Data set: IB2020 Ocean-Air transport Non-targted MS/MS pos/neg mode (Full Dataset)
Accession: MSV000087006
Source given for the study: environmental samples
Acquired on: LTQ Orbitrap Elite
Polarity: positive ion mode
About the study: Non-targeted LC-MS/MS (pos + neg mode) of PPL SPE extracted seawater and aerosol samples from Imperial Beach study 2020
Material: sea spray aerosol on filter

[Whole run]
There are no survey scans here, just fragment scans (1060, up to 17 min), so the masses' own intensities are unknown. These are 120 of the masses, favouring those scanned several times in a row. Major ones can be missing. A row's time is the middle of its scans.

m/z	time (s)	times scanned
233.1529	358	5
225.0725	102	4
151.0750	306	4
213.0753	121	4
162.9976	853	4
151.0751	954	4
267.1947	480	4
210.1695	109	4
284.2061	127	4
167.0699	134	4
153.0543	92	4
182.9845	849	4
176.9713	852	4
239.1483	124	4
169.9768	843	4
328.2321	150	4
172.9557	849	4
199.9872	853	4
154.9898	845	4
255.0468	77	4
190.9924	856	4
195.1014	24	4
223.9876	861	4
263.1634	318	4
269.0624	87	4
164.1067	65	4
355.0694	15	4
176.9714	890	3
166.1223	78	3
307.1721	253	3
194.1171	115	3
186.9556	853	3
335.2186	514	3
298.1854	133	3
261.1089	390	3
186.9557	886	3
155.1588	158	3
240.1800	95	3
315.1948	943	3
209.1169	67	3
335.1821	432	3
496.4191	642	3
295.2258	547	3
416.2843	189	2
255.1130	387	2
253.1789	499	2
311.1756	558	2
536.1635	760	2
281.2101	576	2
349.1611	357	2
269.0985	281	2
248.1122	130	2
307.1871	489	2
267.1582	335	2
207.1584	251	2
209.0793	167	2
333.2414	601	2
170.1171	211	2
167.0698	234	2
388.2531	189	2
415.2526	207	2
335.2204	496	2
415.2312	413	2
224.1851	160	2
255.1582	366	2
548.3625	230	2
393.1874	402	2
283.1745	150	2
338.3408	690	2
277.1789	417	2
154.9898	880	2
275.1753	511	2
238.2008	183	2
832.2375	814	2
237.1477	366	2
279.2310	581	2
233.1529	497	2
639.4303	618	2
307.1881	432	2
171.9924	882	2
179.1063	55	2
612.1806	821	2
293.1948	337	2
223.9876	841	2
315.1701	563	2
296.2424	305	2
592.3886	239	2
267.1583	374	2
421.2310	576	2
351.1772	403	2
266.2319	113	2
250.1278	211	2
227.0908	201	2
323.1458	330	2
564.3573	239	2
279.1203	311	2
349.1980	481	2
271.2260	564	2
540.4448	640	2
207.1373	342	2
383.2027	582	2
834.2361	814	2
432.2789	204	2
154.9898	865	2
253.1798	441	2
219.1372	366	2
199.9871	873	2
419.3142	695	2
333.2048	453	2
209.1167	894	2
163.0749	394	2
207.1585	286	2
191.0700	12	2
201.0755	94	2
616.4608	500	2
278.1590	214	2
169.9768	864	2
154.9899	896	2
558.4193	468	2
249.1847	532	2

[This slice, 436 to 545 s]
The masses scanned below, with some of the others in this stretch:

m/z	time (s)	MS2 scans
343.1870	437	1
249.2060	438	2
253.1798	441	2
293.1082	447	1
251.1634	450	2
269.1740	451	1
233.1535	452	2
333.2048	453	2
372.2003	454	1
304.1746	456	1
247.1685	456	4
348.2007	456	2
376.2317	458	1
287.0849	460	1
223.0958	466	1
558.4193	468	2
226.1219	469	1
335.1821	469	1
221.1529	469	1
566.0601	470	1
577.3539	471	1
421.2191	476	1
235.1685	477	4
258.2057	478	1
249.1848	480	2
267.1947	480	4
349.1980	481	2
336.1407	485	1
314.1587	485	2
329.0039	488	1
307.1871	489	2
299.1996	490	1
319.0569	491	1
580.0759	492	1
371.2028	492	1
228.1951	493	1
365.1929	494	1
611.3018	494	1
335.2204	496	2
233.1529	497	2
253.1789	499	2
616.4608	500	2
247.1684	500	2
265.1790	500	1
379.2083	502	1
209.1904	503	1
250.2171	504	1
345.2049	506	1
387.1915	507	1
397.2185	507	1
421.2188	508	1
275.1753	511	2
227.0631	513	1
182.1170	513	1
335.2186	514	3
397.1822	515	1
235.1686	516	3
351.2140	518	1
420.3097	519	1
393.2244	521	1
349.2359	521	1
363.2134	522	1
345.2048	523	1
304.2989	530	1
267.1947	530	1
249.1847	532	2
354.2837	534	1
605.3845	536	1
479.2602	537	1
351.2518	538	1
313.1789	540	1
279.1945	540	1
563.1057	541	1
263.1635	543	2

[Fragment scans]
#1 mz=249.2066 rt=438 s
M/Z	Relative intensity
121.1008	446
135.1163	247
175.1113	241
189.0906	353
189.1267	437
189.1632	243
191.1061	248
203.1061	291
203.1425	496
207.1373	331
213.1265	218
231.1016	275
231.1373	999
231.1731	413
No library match. No formula scored well.

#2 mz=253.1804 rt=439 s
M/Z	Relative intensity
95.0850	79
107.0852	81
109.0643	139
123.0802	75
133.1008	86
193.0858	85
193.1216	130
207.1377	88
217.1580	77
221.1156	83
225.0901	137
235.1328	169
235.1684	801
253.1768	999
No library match. No formula scored well. Losses from the precursor: C2H6O to 207.1377. Fragments with one fitting formula: 133.1008 C10H13+, 123.0802 C8H11O+, 109.0643 C7H9O+, 107.0852 C8H11+, 95.0850 C7H11+.

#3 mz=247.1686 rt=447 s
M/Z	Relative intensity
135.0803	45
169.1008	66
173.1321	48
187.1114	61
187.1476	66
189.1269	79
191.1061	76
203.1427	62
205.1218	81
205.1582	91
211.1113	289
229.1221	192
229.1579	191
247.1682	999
Composition C16H23O2+; not identified further. Confidence 1.00.
Fragment ions:
247.1682: C16H23O2+ (precursor)
229.1579: C16H21O+ (H2O lost)
205.1582: C14H21O+ (C2H2O lost)
205.1218: C13H17O2+ (C3H6 lost)
203.1427: C14H19O+ (C2H4O lost)
191.1061: C12H15O2+ (C4H8 lost)
189.1269: C13H17O+ (C3H6O lost)
187.1476: C14H19+ (C2H4O2 lost)
187.1114: C13H15O+ (C3H8O lost)
173.1321: C13H17+ (C3H6O2 lost)
169.1008: C13H13+
135.0803: C9H11O+

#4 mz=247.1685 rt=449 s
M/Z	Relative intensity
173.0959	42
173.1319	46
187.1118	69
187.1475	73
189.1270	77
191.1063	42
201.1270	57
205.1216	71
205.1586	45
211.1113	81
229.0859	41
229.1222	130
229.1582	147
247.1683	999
Composition C16H23O2+; not identified further. Confidence 1.00.
Fragment ions:
247.1683: C16H23O2+ (precursor)
229.1582: C16H21O+ (H2O lost)
205.1586: C14H21O+ (C2H2O lost)
205.1216: C13H17O2+ (C3H6 lost)
201.1270: C14H17O+ (C2H6O lost)
191.1063: C12H15O2+ (C4H8 lost)
189.1270: C13H17O+ (C3H6O lost)
187.1475: C14H19+ (C2H4O2 lost)
187.1118: C13H15O+ (C3H8O lost)
173.1319: C13H17+ (C3H6O2 lost)
173.0959: C12H13O+ (C4H10O lost)

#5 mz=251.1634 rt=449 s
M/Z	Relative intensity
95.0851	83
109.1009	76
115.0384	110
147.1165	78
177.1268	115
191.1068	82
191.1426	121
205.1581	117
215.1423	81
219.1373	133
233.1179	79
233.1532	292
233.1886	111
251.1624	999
Composition C15H23O3+; not identified further. Confidence 1.00.
Fragment ions:
251.1624: C15H23O3+ (precursor)
233.1532: C15H21O2+ (H2O lost)
219.1373: C14H19O2+ (CH4O lost)
215.1423: C15H19O+ (2 H2O lost)
205.1581: C14H21O+ (CH2O2 lost)
191.1426: C13H19O+ (C2H4O2 lost)
191.1068: C12H15O2+ (C3H8O lost)
177.1268: C12H17O+ (C3H6O2 lost)
147.1165: C11H15+
115.0384: C5H7O3+
109.1009: C8H13+
95.0851: C7H11+

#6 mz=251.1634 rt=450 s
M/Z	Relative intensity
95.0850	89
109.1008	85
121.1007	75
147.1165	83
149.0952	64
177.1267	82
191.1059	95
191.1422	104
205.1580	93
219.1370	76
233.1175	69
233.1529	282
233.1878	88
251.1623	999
Composition C15H23O3+; not identified further. Confidence 1.00.
Fragment ions:
251.1623: C15H23O3+ (precursor)
233.1529: C15H21O2+ (H2O lost)
219.1370: C14H19O2+ (CH4O lost)
205.1580: C14H21O+ (CH2O2 lost)
191.1422: C13H19O+ (C2H4O2 lost)
191.1059: C12H15O2+ (C3H8O lost)
177.1267: C12H17O+ (C3H6O2 lost)
149.0952: C10H13O+
147.1165: C11H15+
121.1007: C9H13+
109.1008: C8H13+
95.0850: C7H11+

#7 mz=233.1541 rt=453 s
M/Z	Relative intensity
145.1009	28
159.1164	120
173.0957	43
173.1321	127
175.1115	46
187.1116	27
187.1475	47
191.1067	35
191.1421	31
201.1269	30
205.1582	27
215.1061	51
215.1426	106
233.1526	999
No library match. No formula scored well. Losses from the precursor: H2O to 215.1426, C3H6 to 191.1067, CH2O2 to 187.1475, C2H4O2 to 173.1321. Fragments with one fitting formula: 173.1321 C13H17+, 159.1164 C12H15+, 145.1009 C11H13+.

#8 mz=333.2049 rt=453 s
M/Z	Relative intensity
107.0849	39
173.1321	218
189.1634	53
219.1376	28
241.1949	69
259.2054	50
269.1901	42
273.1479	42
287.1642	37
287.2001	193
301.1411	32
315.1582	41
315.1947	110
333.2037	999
Composition C20H29O4+; not identified further. Confidence 1.00.
Fragment ions:
333.2037: C20H29O4+ (precursor)
315.1947: C20H27O3+ (H2O lost)
287.2001: C19H27O2+ (CH2O2 lost)
273.1479: C17H21O3+ (C3H8O lost)
259.2054: C18H27O+ (C2H2O3 lost)
241.1949: C18H25+ (C2H4O4 lost)
219.1376: C14H19O2+
189.1634: C14H21+
173.1321: C13H17+
107.0849: C8H11+

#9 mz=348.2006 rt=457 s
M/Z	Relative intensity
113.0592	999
Best ion formula, uncertain: C16H30NO7+. A better scan would help confirm this. Confidence 0.83.
Fragment ions:
113.0592: C6H9O2+

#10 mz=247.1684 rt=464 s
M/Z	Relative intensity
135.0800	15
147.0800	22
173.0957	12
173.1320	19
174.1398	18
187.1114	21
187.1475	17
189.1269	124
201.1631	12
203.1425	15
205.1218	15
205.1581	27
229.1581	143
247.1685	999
Composition C16H23O2+; not identified further. Confidence 1.00.
Fragment ions:
247.1685: C16H23O2+ (precursor)
229.1581: C16H21O+ (H2O lost)
205.1581: C14H21O+ (C2H2O lost)
205.1218: C13H17O2+ (C3H6 lost)
203.1425: C14H19O+ (C2H4O lost)
201.1631: C15H21+ (CH2O2 lost)
189.1269: C13H17O+ (C3H6O lost)
187.1475: C14H19+ (C2H4O2 lost)
187.1114: C13H15O+ (C3H8O lost)
174.1398: C13H18+•
173.1320: C13H17+ (C3H6O2 lost)
173.0957: C12H13O+ (C4H10O lost)
147.0800: C10H11O+
135.0800: C9H11O+

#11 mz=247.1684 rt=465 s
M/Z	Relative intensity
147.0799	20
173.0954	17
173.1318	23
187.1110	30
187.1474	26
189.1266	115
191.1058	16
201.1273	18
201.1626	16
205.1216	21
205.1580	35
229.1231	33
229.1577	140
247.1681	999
Composition C16H23O2+; not identified further. Confidence 1.00.
Fragment ions:
247.1681: C16H23O2+ (precursor)
229.1577: C16H21O+ (H2O lost)
205.1580: C14H21O+ (C2H2O lost)
205.1216: C13H17O2+ (C3H6 lost)
201.1626: C15H21+ (CH2O2 lost)
201.1273: C14H17O+ (C2H6O lost)
191.1058: C12H15O2+ (C4H8 lost)
189.1266: C13H17O+ (C3H6O lost)
187.1474: C14H19+ (C2H4O2 lost)
187.1110: C13H15O+ (C3H8O lost)
173.1318: C13H17+ (C3H6O2 lost)
173.0954: C12H13O+ (C4H10O lost)
147.0799: C10H11O+

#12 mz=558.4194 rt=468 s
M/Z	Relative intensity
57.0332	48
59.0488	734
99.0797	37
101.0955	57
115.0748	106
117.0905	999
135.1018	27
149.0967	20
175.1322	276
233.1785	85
Best structure, with high confidence: PPG (9), CC(O)COC(C)COC(C)COC(C)COC(C)COC(C)COC(C)COC(C)COC(C)CO (C27H56O10, [M+NH4]+). Confidence 0.96. Class: Organooxygen compounds.
Fragment ions:
175.1322: C9H19O3+
117.0905: C6H13O2+
115.0748: C6H11O2+
101.0955: C6H13O+
59.0488: C3H7O+
57.0332: C3H5O+
Chance of each structure for C27H56O10 [M+NH4]+:
PPG (9), CC(O)COC(C)COC(C)COC(C)COC(C)COC(C)COC(C)COC(C)COC(C)CO: 0.96
other: 0.04

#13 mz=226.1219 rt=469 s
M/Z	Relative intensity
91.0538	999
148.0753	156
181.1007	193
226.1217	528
C15H16NO+; most likely C15H15NO as [M+H]+. No structure assigned. Confidence 0.99.
Fragment ions:
226.1217: C15H16NO+ (precursor)
181.1007: C14H13+ (CH3NO lost)
148.0753: C9H10NO+ (C6H6 lost)
91.0538: C7H7+
Chance of each structure for C15H15NO [M+H]+:
N,N-dibenzylformamide, O=CN(Cc1ccccc1)Cc1ccccc1: 0.35
N-Benzyl-2-phenylacetamide, O=C(Cc1ccccc1)NCc1ccccc1: 0.12
other: 0.53

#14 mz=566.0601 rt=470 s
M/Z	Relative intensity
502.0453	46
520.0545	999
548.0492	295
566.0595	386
Formula only (level 4): ion C19H20NO19+; adduct uncertain.
Fragment ions:
566.0595: C19H20NO19+ (precursor)
548.0492: C19H18NO18+ (H2O lost)
520.0545: C18H18NO17+ (CH2O2 lost)
502.0453: C18H16NO16+ (CH2O2 + H2O lost)

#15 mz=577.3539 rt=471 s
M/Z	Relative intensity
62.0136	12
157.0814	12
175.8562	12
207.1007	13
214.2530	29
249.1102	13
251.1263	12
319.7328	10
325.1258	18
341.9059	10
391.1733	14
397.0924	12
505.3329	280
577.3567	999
C27H54NaO11+; most likely C27H54O11 as [M+Na]+. No structure assigned. Confidence 0.91. Class: Organooxygen compounds. This ion alone may not settle the call.
Fragment ions:
577.3567: C27H54NaO11+ (precursor)
505.3329: C24H50NaO9+ (C3H4O2 lost)
251.1263: C14H19O4+
207.1007: C12H15O3+

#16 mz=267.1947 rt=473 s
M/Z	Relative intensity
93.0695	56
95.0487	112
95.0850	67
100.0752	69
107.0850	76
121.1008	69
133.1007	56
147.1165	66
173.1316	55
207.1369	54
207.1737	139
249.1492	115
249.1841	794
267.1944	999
Composition C16H27O3+; not identified further. Confidence 1.00.
Fragment ions:
267.1944: C16H27O3+ (precursor)
249.1841: C16H25O2+ (H2O lost)
207.1737: C14H23O+ (C2H4O2 lost)
207.1369: C13H19O2+ (C3H8O lost)
173.1316: C13H17+
147.1165: C11H15+
133.1007: C10H13+
121.1008: C9H13+
107.0850: C8H11+
95.0850: C7H11+
95.0487: C6H7O+
93.0695: C7H9+

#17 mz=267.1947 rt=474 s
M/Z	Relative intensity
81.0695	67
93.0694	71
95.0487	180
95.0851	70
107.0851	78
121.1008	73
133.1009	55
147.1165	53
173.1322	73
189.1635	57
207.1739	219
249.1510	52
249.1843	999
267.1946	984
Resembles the [M+H]+ spectrum of FA 18:2;O (m/z 297.2424); the precursor differs by -C2H6. Formula C16H26O3, [M+H]+. The link is tentative.
Fragment ions:
267.1946: C16H27O3+ (precursor)
249.1843: C16H25O2+ (H2O lost)
173.1322: C13H17+
147.1165: C11H15+
133.1009: C10H13+
121.1008: C9H13+
107.0851: C8H11+
95.0851: C7H11+
93.0694: C7H9+
81.0695: C6H9+

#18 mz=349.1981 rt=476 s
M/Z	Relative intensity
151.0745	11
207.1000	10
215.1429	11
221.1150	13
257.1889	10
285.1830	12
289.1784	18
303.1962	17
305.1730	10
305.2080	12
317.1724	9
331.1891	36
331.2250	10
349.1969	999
Best ion formula, uncertain: C18H30NaO5+. A better scan would help confirm this. Confidence 0.82.
Fragment ions:
349.1969: C18H30NaO5+ (precursor)
305.2080: C17H30NaO3+ (CO2 lost)
289.1784: C18H25O3+
257.1889: C18H25O+
215.1429: C15H19O+
207.1000: C12H15O3+
151.0745: C9H11O2+
Chance of each structure for C18H30O5 [M+Na]+:
CC1C(O)C=C2CCCCC2C1CCC(O)CC(O)CC(=O)O: 0.10
other: 0.90

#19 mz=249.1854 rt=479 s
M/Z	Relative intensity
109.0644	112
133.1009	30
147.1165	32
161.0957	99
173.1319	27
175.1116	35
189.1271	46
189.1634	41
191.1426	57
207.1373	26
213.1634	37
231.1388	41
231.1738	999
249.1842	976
Elutes with scan 17, and the two masses fit one molecule, C16H26O3, as [M+H]+ there and [M+H-H2O]+ here. Going by this scan only: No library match. No formula scored well. Losses from the precursor: H2O to 231.1738. Fragments with one fitting formula: 109.0644 C7H9O+.

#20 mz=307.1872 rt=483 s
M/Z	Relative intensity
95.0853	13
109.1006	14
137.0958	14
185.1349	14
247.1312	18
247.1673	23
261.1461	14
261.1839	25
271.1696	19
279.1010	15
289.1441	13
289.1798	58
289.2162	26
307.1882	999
Composition C16H28NaO4+; not identified further. A better scan would help confirm this.

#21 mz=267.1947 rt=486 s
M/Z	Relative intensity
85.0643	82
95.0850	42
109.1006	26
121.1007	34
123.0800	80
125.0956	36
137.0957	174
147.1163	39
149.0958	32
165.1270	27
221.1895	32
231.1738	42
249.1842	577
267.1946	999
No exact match. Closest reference: FA 18:2;O ([M+H]+ 297.2424), shifted by -30.0470 (-C2H6). Formula C16H26O3, [M+H]+. Treat the relationship as a lead only.
Fragment ions:
267.1946: C16H27O3+ (precursor)
249.1842: C16H25O2+ (H2O lost)
231.1738: C16H23O+ (2 H2O lost)
221.1895: C15H25O+ (CH2O2 lost)
165.1270: C11H17O+
149.0958: C10H13O+
147.1163: C11H15+
137.0957: C9H13O+
123.0800: C8H11O+
121.1007: C9H13+
109.1006: C8H13+
95.0850: C7H11+

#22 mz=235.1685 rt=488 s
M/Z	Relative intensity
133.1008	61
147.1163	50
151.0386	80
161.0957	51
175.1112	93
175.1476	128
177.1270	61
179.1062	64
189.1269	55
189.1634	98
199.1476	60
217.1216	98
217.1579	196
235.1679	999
C15H23O2+; most likely C15H22O2 as [M+H]+. No structure assigned. Confidence 0.82.
Fragment ions:
235.1679: C15H23O2+ (precursor)
217.1579: C15H21O+ (H2O lost)
199.1476: C15H19+ (2 H2O lost)
189.1634: C14H21+ (CH2O2 lost)
189.1269: C13H17O+ (C2H6O lost)
179.1062: C11H15O2+ (C4H8 lost)
177.1270: C12H17O+ (C3H6O lost)
175.1476: C13H19+ (C2H4O2 lost)
175.1112: C12H15O+ (C3H8O lost)
161.0957: C11H13O+ (C4H10O lost)
147.1163: C11H15+ (C4H8O2 lost)
133.1008: C10H13+

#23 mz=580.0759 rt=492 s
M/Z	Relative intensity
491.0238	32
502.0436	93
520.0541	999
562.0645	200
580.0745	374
Best formula C23H11F2N9O8 as [M+H]+; not identified further.
Fragment ions:
580.0745: C23H12F2N9O8+ (precursor)
562.0645: C23H10F2N9O7+ (H2O lost)

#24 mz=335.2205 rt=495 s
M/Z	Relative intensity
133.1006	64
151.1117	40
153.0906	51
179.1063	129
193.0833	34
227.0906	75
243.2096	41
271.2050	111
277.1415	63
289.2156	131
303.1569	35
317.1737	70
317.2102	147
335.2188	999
Composition C20H31O4+; not identified further. Confidence 1.00.
Fragment ions:
335.2188: C20H31O4+ (precursor)
317.2102: C20H29O3+ (H2O lost)
289.2156: C19H29O2+ (CH2O2 lost)
277.1415: C16H21O4+ (C4H10 lost)
271.2050: C19H27O+ (CH2O2 + H2O lost)
243.2096: C18H27+ (C2H4O4 lost)
179.1063: C11H15O2+
153.0906: C9H13O2+
151.1117: C10H15O+
133.1006: C10H13+

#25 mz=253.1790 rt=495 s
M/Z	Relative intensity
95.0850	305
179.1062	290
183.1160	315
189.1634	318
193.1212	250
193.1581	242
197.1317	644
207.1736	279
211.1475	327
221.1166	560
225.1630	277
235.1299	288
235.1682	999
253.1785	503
C15H25O3+; most likely C15H24O3 as [M+H]+. No structure assigned. Confidence 0.91.
Fragment ions:
253.1785: C15H25O3+ (precursor)
235.1682: C15H23O2+ (H2O lost)
207.1736: C14H23O+ (CH2O2 lost)
193.1581: C13H21O+ (C2H4O2 lost)
193.1212: C12H17O2+ (C3H8O lost)
189.1634: C14H21+ (CH2O2 + H2O lost)
183.1160: C14H15+
179.1062: C11H15O2+ (C4H10O lost)
95.0850: C7H11+

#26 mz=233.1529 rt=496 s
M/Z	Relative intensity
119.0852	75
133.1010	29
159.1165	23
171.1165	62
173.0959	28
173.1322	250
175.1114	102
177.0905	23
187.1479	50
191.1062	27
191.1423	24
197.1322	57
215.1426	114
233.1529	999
Composition C15H21O2+; not identified further. Confidence 1.00.
Fragment ions:
233.1529: C15H21O2+ (precursor)
215.1426: C15H19O+ (H2O lost)
197.1322: C15H17+ (2 H2O lost)
191.1423: C13H19O+ (C2H2O lost)
191.1062: C12H15O2+ (C3H6 lost)
187.1479: C14H19+ (CH2O2 lost)
177.0905: C11H13O2+ (C4H8 lost)
175.1114: C12H15O+ (C3H6O lost)
173.1322: C13H17+ (C2H4O2 lost)
173.0959: C12H13O+ (C3H8O lost)
171.1165: C13H15+ (C2H6O2 lost)
159.1165: C12H15+ (C3H6O2 lost)
133.1010: C10H13+
119.0852: C9H11+

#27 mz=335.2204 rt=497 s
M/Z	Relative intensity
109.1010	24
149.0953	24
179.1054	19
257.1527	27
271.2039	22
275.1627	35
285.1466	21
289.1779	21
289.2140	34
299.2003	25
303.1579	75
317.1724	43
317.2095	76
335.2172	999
Composition C20H31O4+; not identified further. Confidence 1.00.
Fragment ions:
335.2172: C20H31O4+ (precursor)
317.2095: C20H29O3+ (H2O lost)
299.2003: C20H27O2+ (2 H2O lost)
289.1779: C18H25O3+ (C2H6O lost)
275.1627: C17H23O3+ (C3H8O lost)
271.2039: C19H27O+ (CH2O2 + H2O lost)
257.1527: C17H21O2+
179.1054: C11H15O2+
149.0953: C10H13O+
109.1010: C8H13+

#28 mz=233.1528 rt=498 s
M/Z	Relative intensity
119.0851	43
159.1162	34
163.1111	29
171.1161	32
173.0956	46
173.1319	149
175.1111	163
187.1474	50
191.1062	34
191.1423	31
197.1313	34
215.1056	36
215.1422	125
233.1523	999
Composition C15H21O2+; not identified further. Confidence 1.00.
Fragment ions:
233.1523: C15H21O2+ (precursor)
215.1422: C15H19O+ (H2O lost)
197.1313: C15H17+ (2 H2O lost)
191.1423: C13H19O+ (C2H2O lost)
191.1062: C12H15O2+ (C3H6 lost)
187.1474: C14H19+ (CH2O2 lost)
175.1111: C12H15O+ (C3H6O lost)
173.1319: C13H17+ (C2H4O2 lost)
173.0956: C12H13O+ (C3H8O lost)
171.1161: C13H15+ (C2H6O2 lost)
163.1111: C11H15O+ (C4H6O lost)
159.1162: C12H15+ (C3H6O2 lost)
119.0851: C9H11+

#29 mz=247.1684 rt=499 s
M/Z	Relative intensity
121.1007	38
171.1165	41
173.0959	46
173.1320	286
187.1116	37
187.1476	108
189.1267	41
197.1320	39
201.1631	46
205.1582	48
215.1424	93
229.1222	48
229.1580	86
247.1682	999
Composition C16H23O2+; not identified further. Confidence 1.00.
Fragment ions:
247.1682: C16H23O2+ (precursor)
229.1580: C16H21O+ (H2O lost)
215.1424: C15H19O+ (CH4O lost)
205.1582: C14H21O+ (C2H2O lost)
201.1631: C15H21+ (CH2O2 lost)
197.1320: C15H17+
189.1267: C13H17O+ (C3H6O lost)
187.1476: C14H19+ (C2H4O2 lost)
187.1116: C13H15O+ (C3H8O lost)
173.1320: C13H17+ (C3H6O2 lost)
173.0959: C12H13O+ (C4H10O lost)
171.1165: C13H15+ (C3H8O2 lost)
121.1007: C9H13+

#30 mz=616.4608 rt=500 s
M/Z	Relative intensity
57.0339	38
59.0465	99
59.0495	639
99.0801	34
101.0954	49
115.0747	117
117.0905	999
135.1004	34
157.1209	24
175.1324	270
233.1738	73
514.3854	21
Tentatively PPG (10), CC(O)COC(C)COC(C)COC(C)COC(C)COC(C)COC(C)COC(C)COC(C)COC(C)CO (C30H62O11, [M+NH4]+). Confidence 0.65. Class: Organooxygen compounds.
Fragment ions:
233.1738: C12H25O4+
175.1324: C9H19O3+
117.0905: C6H13O2+
115.0747: C6H11O2+
101.0954: C6H13O+
59.0495: C3H7O+
Chance of each structure for C30H62O11 [M+NH4]+:
PPG (10), CC(O)COC(C)COC(C)COC(C)COC(C)COC(C)COC(C)COC(C)COC(C)COC(C)CO: 0.65
CC(O)COC(C)COC(C)COC(C)COC(C)COCC(C)OCC(C)OCC(C)OCC(C)OCC(C)O: 0.07
other: 0.28

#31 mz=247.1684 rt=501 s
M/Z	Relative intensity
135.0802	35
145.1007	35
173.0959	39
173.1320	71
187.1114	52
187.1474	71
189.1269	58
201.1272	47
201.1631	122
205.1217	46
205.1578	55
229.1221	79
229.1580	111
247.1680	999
Composition C16H23O2+; not identified further. Confidence 0.99.
Fragment ions:
247.1680: C16H23O2+ (precursor)
229.1580: C16H21O+ (H2O lost)
205.1578: C14H21O+ (C2H2O lost)
205.1217: C13H17O2+ (C3H6 lost)
201.1631: C15H21+ (CH2O2 lost)
201.1272: C14H17O+ (C2H6O lost)
189.1269: C13H17O+ (C3H6O lost)
187.1474: C14H19+ (C2H4O2 lost)
187.1114: C13H15O+ (C3H8O lost)
173.1320: C13H17+ (C3H6O2 lost)
173.0959: C12H13O+ (C4H10O lost)
145.1007: C11H13+
135.0802: C9H11O+

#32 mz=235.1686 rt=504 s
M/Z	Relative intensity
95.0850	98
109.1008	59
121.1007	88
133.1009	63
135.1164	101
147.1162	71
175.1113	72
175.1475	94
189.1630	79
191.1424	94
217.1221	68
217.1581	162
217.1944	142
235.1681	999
Tentatively Valerenic acid, CC(=CC1CCC(C)C2CCC(C)=C12)C(=O)O (C15H22O2, [M+H]+). Confidence 0.63.
Fragment ions:
235.1681: C15H23O2+ (precursor)
217.1581: C15H21O+ (H2O lost)
191.1424: C13H19O+ (C2H4O lost)
189.1630: C14H21+ (CH2O2 lost)
175.1475: C13H19+ (C2H4O2 lost)
175.1113: C12H15O+ (C3H8O lost)
147.1162: C11H15+ (C4H8O2 lost)
135.1164: C10H15+
133.1009: C10H13+
121.1007: C9H13+
109.1008: C8H13+
95.0850: C7H11+
Chance of each structure for C15H22O2 [M+H]+:
Valerenic acid, CC(=CC1CCC(C)C2CCC(C)=C12)C(=O)O: 0.63
other: 0.37

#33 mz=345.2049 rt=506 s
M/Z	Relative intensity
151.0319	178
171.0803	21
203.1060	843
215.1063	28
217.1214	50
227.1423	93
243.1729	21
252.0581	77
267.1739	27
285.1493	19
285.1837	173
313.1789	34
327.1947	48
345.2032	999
C21H29O4+; most likely C21H28O4 as [M+H]+. No structure assigned. Confidence 0.96. Class: Prenol lipids.
Fragment ions:
345.2032: C21H29O4+ (precursor)
327.1947: C21H27O3+ (H2O lost)
313.1789: C20H25O3+ (CH4O lost)
285.1837: C19H25O2+ (C2H4O2 lost)
227.1423: C16H19O+
217.1214: C14H17O2+
203.1060: C13H15O2+
Chance of each structure for C21H28O4 [M+H]+:
COC(=O)C1(C)CCCC2(C)c3cc(OC)c(C(C)=O)cc3CCC12: 0.24
Methyl 15-hydroxy-7-oxodehydroabietate, COC(=O)C1(C)CCCC2(C)c3ccc(C(C)(C)O)cc3C(=O)CC12: 0.12
COC(=O)C1(C)CCCC2(C)c3cc(O)c(C(C)C)cc3C(=O)CC12: 0.04
other: 0.60

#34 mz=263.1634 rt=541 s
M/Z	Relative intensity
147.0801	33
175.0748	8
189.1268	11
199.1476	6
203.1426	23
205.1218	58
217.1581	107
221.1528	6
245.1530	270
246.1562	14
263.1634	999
Composition C16H23O3+; not identified further. Confidence 1.00.
Fragment ions:
263.1634: C16H23O3+ (precursor)
245.1530: C16H21O2+ (H2O lost)
217.1581: C15H21O+ (CH2O2 lost)
205.1218: C13H17O2+ (C3H6O lost)
203.1426: C14H19O+ (C2H4O2 lost)
189.1268: C13H17O+ (C3H6O2 lost)
147.0801: C10H11O+

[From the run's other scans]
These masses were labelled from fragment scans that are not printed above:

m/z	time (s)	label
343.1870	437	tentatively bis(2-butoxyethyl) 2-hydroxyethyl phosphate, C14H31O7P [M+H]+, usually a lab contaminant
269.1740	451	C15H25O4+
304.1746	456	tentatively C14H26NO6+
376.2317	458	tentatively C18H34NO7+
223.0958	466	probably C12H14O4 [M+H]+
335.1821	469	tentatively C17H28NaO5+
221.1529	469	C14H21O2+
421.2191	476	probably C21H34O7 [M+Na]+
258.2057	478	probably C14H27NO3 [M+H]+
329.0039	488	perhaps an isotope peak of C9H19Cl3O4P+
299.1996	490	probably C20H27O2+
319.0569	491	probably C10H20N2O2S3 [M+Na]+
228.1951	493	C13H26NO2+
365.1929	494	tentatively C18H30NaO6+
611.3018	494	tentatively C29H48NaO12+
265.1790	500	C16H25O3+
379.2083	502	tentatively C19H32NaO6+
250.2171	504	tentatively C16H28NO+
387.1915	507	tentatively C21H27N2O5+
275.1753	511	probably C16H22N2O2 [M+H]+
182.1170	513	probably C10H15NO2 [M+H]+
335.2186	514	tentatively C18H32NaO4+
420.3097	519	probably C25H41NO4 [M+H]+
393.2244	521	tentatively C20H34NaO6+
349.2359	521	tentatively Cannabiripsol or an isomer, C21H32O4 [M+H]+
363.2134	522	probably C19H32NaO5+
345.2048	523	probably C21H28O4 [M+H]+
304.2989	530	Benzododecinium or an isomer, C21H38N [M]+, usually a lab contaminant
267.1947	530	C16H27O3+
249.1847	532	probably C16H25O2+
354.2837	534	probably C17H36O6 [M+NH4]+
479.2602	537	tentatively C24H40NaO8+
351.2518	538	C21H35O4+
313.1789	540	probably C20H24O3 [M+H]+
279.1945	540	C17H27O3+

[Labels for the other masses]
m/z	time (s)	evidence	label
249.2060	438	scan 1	unlabelled
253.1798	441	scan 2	unlabelled
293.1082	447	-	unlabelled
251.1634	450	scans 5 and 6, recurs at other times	C15H23O3+ (perhaps background, or a peak's tail)
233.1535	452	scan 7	unlabelled
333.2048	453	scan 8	C20H29O4+
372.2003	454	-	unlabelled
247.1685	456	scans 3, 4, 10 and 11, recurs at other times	C16H23O2+ (perhaps background, or a peak's tail)
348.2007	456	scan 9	tentatively C16H30NO7+
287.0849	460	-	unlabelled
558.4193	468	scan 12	PPG (9), C27H56O10 [M+NH4]+, usually a lab contaminant
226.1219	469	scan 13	probably C15H15NO [M+H]+
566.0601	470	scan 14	C19H20NO19+
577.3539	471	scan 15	probably C27H54O11 [M+Na]+
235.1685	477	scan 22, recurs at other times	probably C15H22O2 [M+H]+ (perhaps background, or a peak's tail)
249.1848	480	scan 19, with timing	probably [M+H-H2O]+ of the molecule that gives 267.1947 (C16H26O3)
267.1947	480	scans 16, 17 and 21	probably C16H26O3 [M+H]+
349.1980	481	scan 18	tentatively C18H30NaO5+
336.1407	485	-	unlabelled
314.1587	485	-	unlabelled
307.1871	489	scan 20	probably C16H28NaO4+
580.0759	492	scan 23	probably C23H11F2N9O8 [M+H]+
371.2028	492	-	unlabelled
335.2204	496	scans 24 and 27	C20H31O4+
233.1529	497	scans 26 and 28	C15H21O2+
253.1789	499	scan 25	probably C15H24O3 [M+H]+
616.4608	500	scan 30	tentatively PPG (10), C30H62O11 [M+NH4]+, usually a lab contaminant
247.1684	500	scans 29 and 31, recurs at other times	C16H23O2+ (perhaps background, or a peak's tail)
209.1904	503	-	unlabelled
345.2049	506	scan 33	probably C21H28O4 [M+H]+
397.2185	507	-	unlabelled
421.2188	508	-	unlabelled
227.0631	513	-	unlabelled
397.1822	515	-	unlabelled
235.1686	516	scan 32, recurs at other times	tentatively Valerenic acid, C15H22O2 [M+H]+ (perhaps background, or a peak's tail)
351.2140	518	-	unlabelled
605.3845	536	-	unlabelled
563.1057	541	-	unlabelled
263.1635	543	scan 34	C16H23O3+

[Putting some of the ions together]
- At 480 s, 2 masses probably come from one molecule, C16H26O3: 267.1947 [M+H]+ and 249.1848 [M+H-H2O]+.